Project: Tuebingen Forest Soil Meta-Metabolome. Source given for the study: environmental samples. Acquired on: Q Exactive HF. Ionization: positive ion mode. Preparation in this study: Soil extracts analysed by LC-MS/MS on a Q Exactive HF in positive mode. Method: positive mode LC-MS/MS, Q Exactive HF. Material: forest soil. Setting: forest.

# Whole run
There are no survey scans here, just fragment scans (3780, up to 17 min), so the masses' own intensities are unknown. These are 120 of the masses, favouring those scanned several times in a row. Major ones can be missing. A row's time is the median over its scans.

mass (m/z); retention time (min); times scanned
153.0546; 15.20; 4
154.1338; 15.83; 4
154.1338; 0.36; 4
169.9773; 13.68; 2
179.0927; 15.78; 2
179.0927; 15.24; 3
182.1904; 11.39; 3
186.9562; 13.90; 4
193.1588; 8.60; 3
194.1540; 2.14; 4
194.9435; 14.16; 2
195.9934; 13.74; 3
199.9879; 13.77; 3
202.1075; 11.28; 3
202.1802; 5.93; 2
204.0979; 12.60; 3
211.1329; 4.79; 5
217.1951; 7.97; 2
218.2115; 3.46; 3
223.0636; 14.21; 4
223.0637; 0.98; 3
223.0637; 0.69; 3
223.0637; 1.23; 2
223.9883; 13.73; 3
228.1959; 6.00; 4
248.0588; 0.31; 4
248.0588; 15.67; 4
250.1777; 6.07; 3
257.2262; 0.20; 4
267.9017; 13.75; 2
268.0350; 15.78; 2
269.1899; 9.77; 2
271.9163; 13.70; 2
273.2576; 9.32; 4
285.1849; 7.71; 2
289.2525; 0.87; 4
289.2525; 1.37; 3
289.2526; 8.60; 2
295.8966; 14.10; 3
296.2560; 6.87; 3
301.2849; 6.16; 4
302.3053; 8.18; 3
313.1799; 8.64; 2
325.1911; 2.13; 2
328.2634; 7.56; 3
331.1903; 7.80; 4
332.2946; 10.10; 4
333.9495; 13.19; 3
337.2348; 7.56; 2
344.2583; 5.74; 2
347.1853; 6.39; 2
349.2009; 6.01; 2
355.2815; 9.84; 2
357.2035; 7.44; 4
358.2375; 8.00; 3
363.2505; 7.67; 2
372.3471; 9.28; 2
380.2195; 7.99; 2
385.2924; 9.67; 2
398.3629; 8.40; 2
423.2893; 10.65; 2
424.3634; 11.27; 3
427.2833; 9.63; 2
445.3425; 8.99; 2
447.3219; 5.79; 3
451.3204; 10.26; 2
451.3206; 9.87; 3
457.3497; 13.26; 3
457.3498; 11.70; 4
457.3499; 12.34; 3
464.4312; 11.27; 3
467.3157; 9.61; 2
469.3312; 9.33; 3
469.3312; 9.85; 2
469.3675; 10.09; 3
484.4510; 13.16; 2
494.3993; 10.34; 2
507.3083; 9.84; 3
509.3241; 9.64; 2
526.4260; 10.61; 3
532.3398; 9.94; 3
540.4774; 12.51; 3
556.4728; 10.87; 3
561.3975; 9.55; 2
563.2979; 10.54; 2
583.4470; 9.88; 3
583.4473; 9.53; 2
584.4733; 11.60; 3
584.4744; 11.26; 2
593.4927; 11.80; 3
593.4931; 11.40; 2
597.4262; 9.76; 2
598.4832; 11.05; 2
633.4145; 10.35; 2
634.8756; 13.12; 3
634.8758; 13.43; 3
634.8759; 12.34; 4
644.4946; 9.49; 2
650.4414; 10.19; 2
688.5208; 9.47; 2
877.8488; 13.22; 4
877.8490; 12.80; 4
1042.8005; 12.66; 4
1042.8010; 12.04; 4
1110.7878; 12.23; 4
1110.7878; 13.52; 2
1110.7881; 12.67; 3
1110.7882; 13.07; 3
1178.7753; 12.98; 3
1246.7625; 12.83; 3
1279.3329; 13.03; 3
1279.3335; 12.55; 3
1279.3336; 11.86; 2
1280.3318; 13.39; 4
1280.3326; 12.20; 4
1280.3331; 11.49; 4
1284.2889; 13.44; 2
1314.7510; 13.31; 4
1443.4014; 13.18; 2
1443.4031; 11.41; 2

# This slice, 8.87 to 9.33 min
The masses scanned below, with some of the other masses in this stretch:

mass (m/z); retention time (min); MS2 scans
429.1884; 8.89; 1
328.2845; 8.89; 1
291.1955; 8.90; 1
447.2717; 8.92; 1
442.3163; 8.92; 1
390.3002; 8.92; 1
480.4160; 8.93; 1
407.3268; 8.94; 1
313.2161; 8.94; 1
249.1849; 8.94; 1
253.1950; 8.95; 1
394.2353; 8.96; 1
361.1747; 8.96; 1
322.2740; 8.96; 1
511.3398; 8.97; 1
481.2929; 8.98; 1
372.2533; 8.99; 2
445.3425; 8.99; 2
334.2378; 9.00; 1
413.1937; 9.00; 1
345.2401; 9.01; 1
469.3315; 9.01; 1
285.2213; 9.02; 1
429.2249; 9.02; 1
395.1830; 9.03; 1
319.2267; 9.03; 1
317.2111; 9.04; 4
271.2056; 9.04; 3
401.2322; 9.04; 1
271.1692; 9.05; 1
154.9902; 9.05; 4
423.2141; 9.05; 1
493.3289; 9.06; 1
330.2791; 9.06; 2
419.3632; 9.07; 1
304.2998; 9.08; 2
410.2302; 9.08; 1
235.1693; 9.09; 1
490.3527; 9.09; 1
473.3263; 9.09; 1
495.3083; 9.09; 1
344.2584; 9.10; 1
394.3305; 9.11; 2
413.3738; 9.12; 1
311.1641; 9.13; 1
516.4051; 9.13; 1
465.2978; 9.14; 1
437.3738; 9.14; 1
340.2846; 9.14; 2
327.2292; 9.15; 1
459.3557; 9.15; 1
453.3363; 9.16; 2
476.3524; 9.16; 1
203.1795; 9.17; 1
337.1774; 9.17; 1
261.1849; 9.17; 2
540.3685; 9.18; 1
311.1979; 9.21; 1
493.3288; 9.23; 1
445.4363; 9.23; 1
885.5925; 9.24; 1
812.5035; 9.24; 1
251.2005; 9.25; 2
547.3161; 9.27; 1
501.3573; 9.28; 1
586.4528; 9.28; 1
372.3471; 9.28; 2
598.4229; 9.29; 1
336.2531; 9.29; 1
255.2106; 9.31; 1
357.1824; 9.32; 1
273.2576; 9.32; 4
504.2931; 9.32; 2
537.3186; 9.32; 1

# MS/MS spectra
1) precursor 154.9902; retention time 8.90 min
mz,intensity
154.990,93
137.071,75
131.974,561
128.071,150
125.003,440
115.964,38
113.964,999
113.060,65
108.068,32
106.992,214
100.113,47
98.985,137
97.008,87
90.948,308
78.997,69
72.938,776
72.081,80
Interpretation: Probably not a sample metabolite as such: iron adduct ion, FeC4H7N2O+.

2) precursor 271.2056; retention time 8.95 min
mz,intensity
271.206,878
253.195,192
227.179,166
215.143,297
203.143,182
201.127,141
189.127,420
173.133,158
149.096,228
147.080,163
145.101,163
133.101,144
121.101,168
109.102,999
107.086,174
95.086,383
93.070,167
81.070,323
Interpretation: The ion is C19H27O+.
Annotated peaks:
  m/z 271.206 C19H27O+ precursor
  m/z 253.195 C19H25+ loss of H2O
  m/z 227.179 C17H23+ loss of C2H4O
  m/z 215.143 C15H19O+ loss of C4H8
  m/z 203.143 C14H19O+ loss of C5H8
  m/z 201.127 C14H17O+ loss of C5H10
  m/z 189.127 C13H17O+ loss of C6H10
  m/z 173.133 C13H17+ loss of C6H10O
  m/z 149.096 C10H13O+
  m/z 147.080 C10H11O+
  m/z 145.101 C11H13+
  m/z 109.102 C8H13+
  m/z 107.086 C8H11+
  m/z 95.086 C7H11+
  m/z 93.070 C7H9+
  m/z 81.070 C6H9+

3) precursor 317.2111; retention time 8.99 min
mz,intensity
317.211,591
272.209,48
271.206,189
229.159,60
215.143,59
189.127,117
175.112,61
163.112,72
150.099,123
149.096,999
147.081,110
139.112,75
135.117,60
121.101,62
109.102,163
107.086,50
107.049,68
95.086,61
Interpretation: The ion is C20H29O3+. Likely class: Prenol lipids.
Annotated peaks:
  m/z 317.211 C20H29O3+ precursor
  m/z 271.206 C19H27O+ loss of CH2O2
  m/z 229.159 C16H21O+ loss of C4H8O2
  m/z 215.143 C15H19O+
  m/z 189.127 C13H17O+
  m/z 175.112 C12H15O+
  m/z 163.112 C11H15O+
  m/z 149.096 C10H13O+
  m/z 147.081 C10H11O+
  m/z 139.112 C9H15O+
  m/z 135.117 C10H15+
  m/z 109.102 C8H13+
  m/z 107.086 C8H11+
  m/z 107.049 C7H7O+
  m/z 95.086 C7H11+

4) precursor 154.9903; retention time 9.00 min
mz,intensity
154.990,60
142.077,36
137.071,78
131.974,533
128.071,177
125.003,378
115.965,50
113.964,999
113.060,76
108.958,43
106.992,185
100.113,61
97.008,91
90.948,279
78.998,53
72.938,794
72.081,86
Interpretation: Probably not a sample metabolite as such: iron adduct ion, FeC4H7N2O+.

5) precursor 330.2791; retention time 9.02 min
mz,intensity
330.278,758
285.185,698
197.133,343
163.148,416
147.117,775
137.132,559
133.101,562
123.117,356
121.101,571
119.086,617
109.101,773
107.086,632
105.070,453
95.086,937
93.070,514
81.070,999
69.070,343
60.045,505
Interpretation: The ion is C22H36NO+. Likely class: Prenol lipids.
Annotated peaks:
  m/z 330.278 C22H36NO+ precursor
  m/z 163.148 C12H19+
  m/z 147.117 C11H15+
  m/z 137.132 C10H17+
  m/z 123.117 C9H15+
  m/z 119.086 C9H11+
  m/z 109.101 C8H13+
  m/z 107.086 C8H11+
  m/z 105.070 C8H9+
  m/z 95.086 C7H11+
  m/z 93.070 C7H9+
  m/z 81.070 C6H9+
  m/z 69.070 C5H9+
  m/z 60.045 C2H6NO+

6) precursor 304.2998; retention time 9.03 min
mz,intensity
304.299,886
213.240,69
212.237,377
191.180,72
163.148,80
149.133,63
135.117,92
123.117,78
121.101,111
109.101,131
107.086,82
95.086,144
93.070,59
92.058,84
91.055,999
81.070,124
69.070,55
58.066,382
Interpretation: Likely Benzododecinium, CCCCCCCCCCCC[N+](C)(C)Cc1ccccc1 or a close isomer (C21H38N, [M]+). This scan alone may not settle the call.
Annotated peaks:
  m/z 304.299 C21H38N+ precursor
  m/z 212.237 C14H30N+ loss of C7H8
  m/z 191.180 C14H23+
  m/z 163.148 C12H19+
  m/z 149.133 C11H17+
  m/z 135.117 C10H15+
  m/z 123.117 C9H15+
  m/z 109.101 C8H13+
  m/z 107.086 C8H11+
  m/z 95.086 C7H11+
  m/z 93.070 C7H9+
  m/z 91.055 C7H7+
  m/z 81.070 C6H9+
  m/z 69.070 C5H9+
  m/z 58.066 C3H8N+

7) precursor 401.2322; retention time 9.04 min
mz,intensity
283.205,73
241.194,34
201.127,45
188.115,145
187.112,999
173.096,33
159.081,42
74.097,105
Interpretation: Tentatively Abiesadine q, CC(C)c1ccc2c(c1)C(=O)CC1C(C)(COC(=O)CCC(=O)O)CCCC21C or a related isomer (C24H32O5, [M+H]+).
Chance of each structure for C24H32O5 [M+H]+:
  Abiesadine q, CC(C)c1ccc2c(c1)C(=O)CC1C(C)(COC(=O)CCC(=O)O)CCCC21C, p=0.43
  COC(=O)CC(=O)OCC1(C)CCCC2(C)c3ccc(C(C)C)cc3C(=O)CC12 (in silico), p=0.04
  none of these, p=0.53
Annotated peaks:
  m/z 283.205 C20H27O+
  m/z 201.127 C14H17O+
  m/z 187.112 C13H15O+
  m/z 159.081 C11H11O+

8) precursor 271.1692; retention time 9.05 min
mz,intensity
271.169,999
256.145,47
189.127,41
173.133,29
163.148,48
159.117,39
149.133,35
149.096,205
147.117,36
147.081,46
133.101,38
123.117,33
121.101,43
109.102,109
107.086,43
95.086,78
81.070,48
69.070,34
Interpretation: The ion is C18H23O2+.
Chance of each structure for C18H22O2 [M+H]+:
  Cc1cc(C(C)c2cc(C)c(O)c(C)c2)cc(C)c1O, p=0.11
  none of these, p=0.89
Annotated peaks:
  m/z 271.169 C18H23O2+ precursor
  m/z 256.145 C17H20O2+•
  m/z 189.127 C13H17O+ loss of C5H6O
  m/z 173.133 C13H17+ loss of C5H6O2
  m/z 163.148 C12H19+
  m/z 159.117 C12H15+
  m/z 149.133 C11H17+
  m/z 149.096 C10H13O+
  m/z 147.117 C11H15+
  m/z 147.081 C10H11O+
  m/z 123.117 C9H15+
  m/z 109.102 C8H13+
  m/z 107.086 C8H11+
  m/z 95.086 C7H11+
  m/z 81.070 C6H9+
  m/z 69.070 C5H9+

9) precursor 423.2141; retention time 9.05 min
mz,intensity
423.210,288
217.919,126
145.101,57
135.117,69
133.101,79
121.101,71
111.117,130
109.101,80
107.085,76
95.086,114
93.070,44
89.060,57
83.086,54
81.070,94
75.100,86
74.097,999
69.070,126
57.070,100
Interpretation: Appears at about the same time as scan 7, and together they fit one molecule, C24H32O5, as [M+H]+ there and [M+Na]+ here. That would make the ion C24H32NaO5+.

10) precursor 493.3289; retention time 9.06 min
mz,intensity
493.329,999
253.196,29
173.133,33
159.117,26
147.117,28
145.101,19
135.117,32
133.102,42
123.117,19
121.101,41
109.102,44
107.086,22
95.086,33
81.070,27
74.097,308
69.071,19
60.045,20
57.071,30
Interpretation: Likely formula C30H46O4 ([M+Na]+, ion C30H46NaO4+).

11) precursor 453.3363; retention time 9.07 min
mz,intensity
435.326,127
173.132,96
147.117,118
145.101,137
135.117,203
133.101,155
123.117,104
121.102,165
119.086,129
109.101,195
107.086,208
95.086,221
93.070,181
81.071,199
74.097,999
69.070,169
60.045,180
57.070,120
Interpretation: The ion is C30H45O3+.
Annotated peaks:
  m/z 435.326 C30H43O2+ loss of H2O
  m/z 173.132 C13H17+
  m/z 147.117 C11H15+
  m/z 145.101 C11H13+
  m/z 135.117 C10H15+
  m/z 123.117 C9H15+
  m/z 119.086 C9H11+
  m/z 109.101 C8H13+
  m/z 107.086 C8H11+
  m/z 95.086 C7H11+
  m/z 93.070 C7H9+
  m/z 81.071 C6H9+
  m/z 69.070 C5H9+
  m/z 57.070 C4H9+

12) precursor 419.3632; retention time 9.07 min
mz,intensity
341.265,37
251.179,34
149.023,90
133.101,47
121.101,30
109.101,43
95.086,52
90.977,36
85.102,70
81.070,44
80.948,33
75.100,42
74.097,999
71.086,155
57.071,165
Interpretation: Best ion formula, uncertain: C26H47N2O2+. This ion alone may not settle the call.
Annotated peaks:
  m/z 109.101 C8H13+
  m/z 95.086 C7H11+
  m/z 85.102 C6H13+
  m/z 81.070 C6H9+
  m/z 74.097 C4H12N+
  m/z 71.086 C5H11+
  m/z 57.071 C4H9+

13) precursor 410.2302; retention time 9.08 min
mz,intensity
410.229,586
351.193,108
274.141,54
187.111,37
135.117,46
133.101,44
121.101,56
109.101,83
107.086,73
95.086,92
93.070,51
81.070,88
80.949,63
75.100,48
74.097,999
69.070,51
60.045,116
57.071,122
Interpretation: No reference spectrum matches. Formula: undetermined. Small ions: 109.101 C8H13+, 107.086 C8H11+, 95.086 C7H11+, 93.070 C7H9+, 81.070 C6H9+, 69.070 C5H9+.

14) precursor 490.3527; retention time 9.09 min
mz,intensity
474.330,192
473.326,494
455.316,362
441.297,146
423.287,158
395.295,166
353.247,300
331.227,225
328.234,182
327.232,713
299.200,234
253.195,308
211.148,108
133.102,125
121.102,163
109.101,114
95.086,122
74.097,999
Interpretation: Best ion formula, uncertain: C29H48NO5+.
Annotated peaks:
  m/z 473.326 C29H45O5+ loss of NH3
  m/z 455.316 C29H43O4+ loss of H2O + NH3
  m/z 395.295 C27H39O2+
  m/z 331.227 C21H31O3+
  m/z 327.232 C22H31O2+
  m/z 299.200 C20H27O2+
  m/z 253.195 C19H25+
  m/z 211.148 C16H19+
  m/z 109.101 C8H13+
  m/z 95.086 C7H11+

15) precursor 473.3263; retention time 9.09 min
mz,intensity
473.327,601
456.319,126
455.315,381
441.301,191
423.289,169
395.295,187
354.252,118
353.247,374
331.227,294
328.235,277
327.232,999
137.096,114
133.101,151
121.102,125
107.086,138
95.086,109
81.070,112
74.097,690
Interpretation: Best ion formula, uncertain: C29H45O5+.
Annotated peaks:
  m/z 473.327 C29H45O5+ precursor
  m/z 455.315 C29H43O4+ loss of H2O
  m/z 441.301 C28H41O4+ loss of CH4O
  m/z 423.289 C28H39O3+
  m/z 395.295 C27H39O2+ loss of C2H6O3
  m/z 353.247 C24H33O2+
  m/z 331.227 C21H31O3+
  m/z 327.232 C22H31O2+
  m/z 137.096 C9H13O+
  m/z 107.086 C8H11+
  m/z 95.086 C7H11+
  m/z 81.070 C6H9+

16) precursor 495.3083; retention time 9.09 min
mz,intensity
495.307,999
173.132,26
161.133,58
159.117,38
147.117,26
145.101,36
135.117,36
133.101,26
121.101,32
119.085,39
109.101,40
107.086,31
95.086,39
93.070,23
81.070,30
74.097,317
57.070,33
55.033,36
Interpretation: Best ion formula, uncertain: C29H44NaO5+. This ion alone may not settle the call.

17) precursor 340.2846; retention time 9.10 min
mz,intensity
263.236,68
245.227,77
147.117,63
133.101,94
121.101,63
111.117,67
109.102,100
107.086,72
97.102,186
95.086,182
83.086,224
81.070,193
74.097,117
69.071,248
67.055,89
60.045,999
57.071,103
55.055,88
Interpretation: The ion is C20H38NO3+.
Annotated peaks:
  m/z 263.236 C18H31O+ loss of C2H7NO2
  m/z 245.227 C18H29+
  m/z 147.117 C11H15+
  m/z 111.117 C8H15+
  m/z 109.102 C8H13+
  m/z 107.086 C8H11+
  m/z 97.102 C7H13+
  m/z 95.086 C7H11+
  m/z 83.086 C6H11+
  m/z 81.070 C6H9+
  m/z 74.097 C4H12N+
  m/z 69.071 C5H9+
  m/z 67.055 C5H7+
  m/z 60.045 C2H6NO+
  m/z 57.071 C4H9+
  m/z 55.055 C4H7+

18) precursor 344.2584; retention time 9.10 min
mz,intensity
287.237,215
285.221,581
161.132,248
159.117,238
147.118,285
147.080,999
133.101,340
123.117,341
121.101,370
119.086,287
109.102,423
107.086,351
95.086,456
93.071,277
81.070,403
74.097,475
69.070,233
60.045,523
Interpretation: Likely formula C22H33NO2 ([M+H]+, ion C22H34NO2+).
Annotated peaks:
  m/z 287.237 C20H31O+ loss of C2H3NO
  m/z 285.221 C20H29O+ loss of C2H5NO
  m/z 161.132 C12H17+
  m/z 159.117 C12H15+
  m/z 147.118 C11H15+
  m/z 147.080 C10H11O+
  m/z 123.117 C9H15+
  m/z 119.086 C9H11+
  m/z 109.102 C8H13+
  m/z 107.086 C8H11+
  m/z 95.086 C7H11+
  m/z 93.071 C7H9+
  m/z 81.070 C6H9+
  m/z 74.097 C4H12N+
  m/z 69.070 C5H9+
  m/z 60.045 C2H6NO+

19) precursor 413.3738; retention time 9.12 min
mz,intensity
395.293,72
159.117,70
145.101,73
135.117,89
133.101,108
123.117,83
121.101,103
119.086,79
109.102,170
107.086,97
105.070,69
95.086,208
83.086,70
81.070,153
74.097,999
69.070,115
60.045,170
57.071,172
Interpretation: Best ion formula, uncertain: C24H49N2O3+. This ion alone may not settle the call.
Annotated peaks:
  m/z 159.117 C12H15+
  m/z 145.101 C11H13+
  m/z 135.117 C10H15+
  m/z 123.117 C9H15+
  m/z 119.086 C9H11+
  m/z 109.102 C8H13+
  m/z 107.086 C8H11+
  m/z 105.070 C8H9+
  m/z 95.086 C7H11+
  m/z 83.086 C6H11+
  m/z 81.070 C6H9+
  m/z 74.097 C4H12N+
  m/z 69.070 C5H9+
  m/z 60.045 C2H6NO+
  m/z 57.071 C4H9+

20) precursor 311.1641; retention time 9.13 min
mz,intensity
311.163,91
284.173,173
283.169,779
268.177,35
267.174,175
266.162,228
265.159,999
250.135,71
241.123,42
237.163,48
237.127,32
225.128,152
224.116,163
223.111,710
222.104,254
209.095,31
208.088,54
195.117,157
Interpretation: The ion is C20H23O3+.
Annotated peaks:
  m/z 311.163 C20H23O3+ precursor
  m/z 283.169 C19H23O2+ loss of CO
  m/z 267.174 C19H23O+ loss of CO2
  m/z 265.159 C19H21O+ loss of CH2O2
  m/z 241.123 C16H17O2+ loss of C4H6O
  m/z 237.163 C18H21+ loss of C2H2O3
  m/z 225.128 C16H17O+ loss of C4H6O2
  m/z 223.111 C16H15O+ loss of C4H8O2
  m/z 222.104 C16H14O+•
  m/z 195.117 C15H15+

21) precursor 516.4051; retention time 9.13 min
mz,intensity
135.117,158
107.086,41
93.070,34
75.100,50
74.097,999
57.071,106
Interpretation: Best ion formula, uncertain: C32H54NO4+.
Annotated peaks:
  m/z 135.117 C10H15+
  m/z 107.086 C8H11+
  m/z 74.097 C4H12N+
  m/z 57.071 C4H9+

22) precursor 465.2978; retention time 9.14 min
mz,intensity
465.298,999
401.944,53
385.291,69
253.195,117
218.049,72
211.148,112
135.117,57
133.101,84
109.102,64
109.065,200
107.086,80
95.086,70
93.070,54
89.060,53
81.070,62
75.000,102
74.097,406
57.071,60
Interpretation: Best ion formula, uncertain: C28H42NaO4+. This ion alone may not settle the call.
Annotated peaks:
  m/z 465.298 C28H42NaO4+ precursor
  m/z 253.195 C19H25+
  m/z 211.148 C16H19+
  m/z 135.117 C10H15+
  m/z 109.102 C8H13+
  m/z 109.065 C7H9O+
  m/z 107.086 C8H11+
  m/z 95.086 C7H11+
  m/z 93.070 C7H9+
  m/z 81.070 C6H9+
  m/z 57.071 C4H9+

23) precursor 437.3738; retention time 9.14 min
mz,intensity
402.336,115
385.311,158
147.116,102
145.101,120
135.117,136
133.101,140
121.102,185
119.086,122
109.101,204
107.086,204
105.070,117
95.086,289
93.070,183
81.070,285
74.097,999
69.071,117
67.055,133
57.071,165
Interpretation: Best ion formula, uncertain: C26H49N2O3+. This ion alone may not settle the call.
Annotated peaks:
  m/z 402.336 C26H44NO2+ loss of H2O + NH3
  m/z 147.116 C11H15+
  m/z 145.101 C11H13+
  m/z 135.117 C10H15+
  m/z 119.086 C9H11+
  m/z 109.101 C8H13+
  m/z 107.086 C8H11+
  m/z 105.070 C8H9+
  m/z 95.086 C7H11+
  m/z 93.070 C7H9+
  m/z 81.070 C6H9+
  m/z 74.097 C4H12N+
  m/z 69.071 C5H9+
  m/z 67.055 C5H7+
  m/z 57.071 C4H9+

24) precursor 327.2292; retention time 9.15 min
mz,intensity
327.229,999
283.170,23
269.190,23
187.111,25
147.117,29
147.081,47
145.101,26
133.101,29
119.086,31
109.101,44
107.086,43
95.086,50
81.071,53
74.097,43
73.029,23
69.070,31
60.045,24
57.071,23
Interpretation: Best ion formula, uncertain: C20H32NaO2+.
Annotated peaks:
  m/z 327.229 C20H32NaO2+ precursor
  m/z 187.111 C13H15O+
  m/z 147.117 C11H15+
  m/z 147.081 C10H11O+
  m/z 145.101 C11H13+
  m/z 119.086 C9H11+
  m/z 109.101 C8H13+
  m/z 107.086 C8H11+
  m/z 95.086 C7H11+
  m/z 81.071 C6H9+
  m/z 73.029 C3H5O2+
  m/z 69.070 C5H9+
  m/z 57.071 C4H9+

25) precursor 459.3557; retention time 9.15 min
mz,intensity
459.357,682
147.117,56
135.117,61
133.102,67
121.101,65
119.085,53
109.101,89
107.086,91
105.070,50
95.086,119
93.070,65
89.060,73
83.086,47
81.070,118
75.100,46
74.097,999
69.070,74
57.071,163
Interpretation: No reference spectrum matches. Formula: undetermined. Small ions: 147.117 C11H15+, 135.117 C10H15+, 119.085 C9H11+, 109.101 C8H13+, 107.086 C8H11+, 95.086 C7H11+, 93.070 C7H9+, 89.060 C4H9O2+, 81.070 C6H9+, 69.070 C5H9+.

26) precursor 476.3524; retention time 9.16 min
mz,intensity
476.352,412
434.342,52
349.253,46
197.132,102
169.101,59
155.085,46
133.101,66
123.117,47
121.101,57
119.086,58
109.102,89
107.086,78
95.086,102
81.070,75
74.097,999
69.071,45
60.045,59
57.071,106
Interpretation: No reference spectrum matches. Formula: undetermined. Small ions: 119.086 C9H11+, 109.102 C8H13+, 107.086 C8H11+, 95.086 C7H11+, 81.070 C6H9+.

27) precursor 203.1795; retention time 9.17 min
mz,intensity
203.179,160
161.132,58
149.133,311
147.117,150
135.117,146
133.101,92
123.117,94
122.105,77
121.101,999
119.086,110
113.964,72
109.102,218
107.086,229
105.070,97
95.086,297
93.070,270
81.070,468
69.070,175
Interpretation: The ion is C15H23+.
Annotated peaks:
  m/z 203.179 C15H23+ precursor
  m/z 161.132 C12H17+ loss of C3H6
  m/z 149.133 C11H17+ loss of C4H6
  m/z 147.117 C11H15+ loss of C4H8
  m/z 135.117 C10H15+ loss of C5H8
  m/z 123.117 C9H15+ loss of C6H8
  m/z 119.086 C9H11+ loss of C6H12
  m/z 109.102 C8H13+ loss of C7H10
  m/z 107.086 C8H11+ loss of C7H12
  m/z 105.070 C8H9+ loss of C7H14
  m/z 95.086 C7H11+
  m/z 93.070 C7H9+
  m/z 81.070 C6H9+
  m/z 69.070 C5H9+

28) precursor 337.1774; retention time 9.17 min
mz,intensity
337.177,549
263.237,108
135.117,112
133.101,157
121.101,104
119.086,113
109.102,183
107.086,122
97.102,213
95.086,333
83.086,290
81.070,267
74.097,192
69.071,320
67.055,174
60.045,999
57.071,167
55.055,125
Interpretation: Best ion formula, uncertain: C20H26NaO3+. This scan alone may not settle the call.
Annotated peaks:
  m/z 337.177 C20H26NaO3+ precursor
  m/z 135.117 C10H15+
  m/z 119.086 C9H11+
  m/z 109.102 C8H13+
  m/z 107.086 C8H11+
  m/z 97.102 C7H13+
  m/z 95.086 C7H11+
  m/z 83.086 C6H11+
  m/z 81.070 C6H9+
  m/z 69.071 C5H9+
  m/z 67.055 C5H7+
  m/z 57.071 C4H9+
  m/z 55.055 C4H7+

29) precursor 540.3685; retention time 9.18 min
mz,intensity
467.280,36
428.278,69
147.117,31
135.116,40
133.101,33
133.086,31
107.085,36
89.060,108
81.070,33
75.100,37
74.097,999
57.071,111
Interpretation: Best ion formula, uncertain: C33H50NO5+. This ion alone may not settle the call.
Annotated peaks:
  m/z 135.116 C10H15+
  m/z 74.097 C4H12N+
  m/z 57.071 C4H9+

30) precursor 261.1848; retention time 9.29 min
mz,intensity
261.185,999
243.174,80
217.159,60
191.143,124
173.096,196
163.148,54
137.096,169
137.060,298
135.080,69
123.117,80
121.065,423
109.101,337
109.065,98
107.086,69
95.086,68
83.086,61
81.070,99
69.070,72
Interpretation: Likely formula C17H24O2 ([M+H]+, ion C17H25O2+).
Annotated peaks:
  m/z 261.185 C17H25O2+ precursor
  m/z 243.174 C17H23O+ loss of H2O
  m/z 217.159 C15H21O+ loss of C2H4O
  m/z 191.143 C13H19O+ loss of C4H6O
  m/z 173.096 C12H13O+ loss of C5H12O
  m/z 163.148 C12H19+ loss of C5H6O2
  m/z 137.096 C9H13O+
  m/z 137.060 C8H9O2+
  m/z 135.080 C9H11O+
  m/z 123.117 C9H15+
  m/z 121.065 C8H9O+
  m/z 109.101 C8H13+
  m/z 109.065 C7H9O+
  m/z 107.086 C8H11+
  m/z 95.086 C7H11+
  m/z 83.086 C6H11+
  m/z 81.070 C6H9+
  m/z 69.070 C5H9+

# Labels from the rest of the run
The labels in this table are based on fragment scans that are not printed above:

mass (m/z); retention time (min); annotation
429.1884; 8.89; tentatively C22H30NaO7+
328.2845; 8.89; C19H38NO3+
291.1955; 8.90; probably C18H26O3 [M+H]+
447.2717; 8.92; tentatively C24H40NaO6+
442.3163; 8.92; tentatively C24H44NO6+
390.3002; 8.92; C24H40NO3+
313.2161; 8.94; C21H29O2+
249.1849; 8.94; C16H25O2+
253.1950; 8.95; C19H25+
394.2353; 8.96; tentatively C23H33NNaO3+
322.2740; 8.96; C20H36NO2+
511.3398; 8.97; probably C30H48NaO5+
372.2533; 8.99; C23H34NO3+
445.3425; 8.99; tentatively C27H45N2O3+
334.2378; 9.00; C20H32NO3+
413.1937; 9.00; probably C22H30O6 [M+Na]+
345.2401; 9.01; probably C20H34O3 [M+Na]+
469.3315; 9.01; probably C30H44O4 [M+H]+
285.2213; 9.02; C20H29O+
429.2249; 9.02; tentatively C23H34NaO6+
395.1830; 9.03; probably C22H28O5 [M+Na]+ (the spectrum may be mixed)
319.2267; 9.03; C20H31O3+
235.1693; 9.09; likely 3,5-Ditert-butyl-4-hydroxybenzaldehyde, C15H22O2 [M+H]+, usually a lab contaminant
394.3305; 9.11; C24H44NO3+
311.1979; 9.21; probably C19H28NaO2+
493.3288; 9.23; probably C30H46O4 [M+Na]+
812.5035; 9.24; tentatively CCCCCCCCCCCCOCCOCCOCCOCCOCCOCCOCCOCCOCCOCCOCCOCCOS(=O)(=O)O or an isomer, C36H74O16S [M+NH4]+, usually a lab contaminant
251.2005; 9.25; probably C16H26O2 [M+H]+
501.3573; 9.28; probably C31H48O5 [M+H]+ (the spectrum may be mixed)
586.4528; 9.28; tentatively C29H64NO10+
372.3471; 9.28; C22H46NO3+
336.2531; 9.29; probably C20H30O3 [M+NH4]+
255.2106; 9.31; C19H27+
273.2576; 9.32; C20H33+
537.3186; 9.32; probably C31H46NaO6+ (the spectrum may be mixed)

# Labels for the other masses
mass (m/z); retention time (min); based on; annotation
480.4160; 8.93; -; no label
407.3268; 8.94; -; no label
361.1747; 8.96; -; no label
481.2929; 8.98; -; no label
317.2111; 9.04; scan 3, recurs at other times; C20H29O3+ (perhaps background, or a peak's tail)
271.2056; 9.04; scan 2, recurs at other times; C19H27O+ (perhaps background, or a peak's tail)
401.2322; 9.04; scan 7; tentatively Abiesadine q or an isomer, C24H32O5 [M+H]+
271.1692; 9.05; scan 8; C18H23O2+
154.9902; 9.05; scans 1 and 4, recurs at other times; probably an iron adduct ion (perhaps background, or a peak's tail)
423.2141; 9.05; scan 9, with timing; probably [M+Na]+ of the molecule that gives 401.2322 (tentatively Abiesadine q or an isomer)
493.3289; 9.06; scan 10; probably C30H46O4 [M+Na]+
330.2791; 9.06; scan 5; C22H36NO+
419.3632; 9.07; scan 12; tentatively C26H47N2O2+
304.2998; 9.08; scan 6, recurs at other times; likely Benzododecinium or an isomer, C21H38N [M]+, usually a lab contaminant (perhaps background, or a peak's tail)
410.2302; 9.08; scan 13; no label
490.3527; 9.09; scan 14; tentatively C29H48NO5+
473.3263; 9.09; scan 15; tentatively C29H45O5+
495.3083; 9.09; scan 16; tentatively C29H44NaO5+
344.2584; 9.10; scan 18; probably C22H33NO2 [M+H]+
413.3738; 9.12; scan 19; tentatively C24H49N2O3+
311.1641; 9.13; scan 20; C20H23O3+
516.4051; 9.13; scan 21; tentatively C32H54NO4+
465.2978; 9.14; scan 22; tentatively C28H42NaO4+
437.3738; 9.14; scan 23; tentatively C26H49N2O3+
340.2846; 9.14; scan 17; C20H38NO3+
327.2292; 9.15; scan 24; tentatively C20H32NaO2+
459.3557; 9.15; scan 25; no label
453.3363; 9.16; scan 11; C30H45O3+
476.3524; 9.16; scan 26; no label
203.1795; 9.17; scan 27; C15H23+
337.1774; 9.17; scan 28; tentatively C20H26NaO3+
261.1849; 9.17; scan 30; probably C17H24O2 [M+H]+
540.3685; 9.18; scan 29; tentatively C33H50NO5+
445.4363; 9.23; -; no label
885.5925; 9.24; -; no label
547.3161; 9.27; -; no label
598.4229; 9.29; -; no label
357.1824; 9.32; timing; probably [M+K]+ of the molecule that gives 336.2531 (C20H30O3)
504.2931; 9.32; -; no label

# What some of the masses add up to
- At 9.04 min, 2 masses probably come from one molecule, tentatively Abiesadine q or an isomer (C24H32O5): 401.2322 [M+H]+ and 423.2141 [M+Na]+.
- At 9.29 min, 2 masses probably come from one molecule, C20H30O3: 336.2531 [M+NH4]+ and 357.1824 [M+K]+.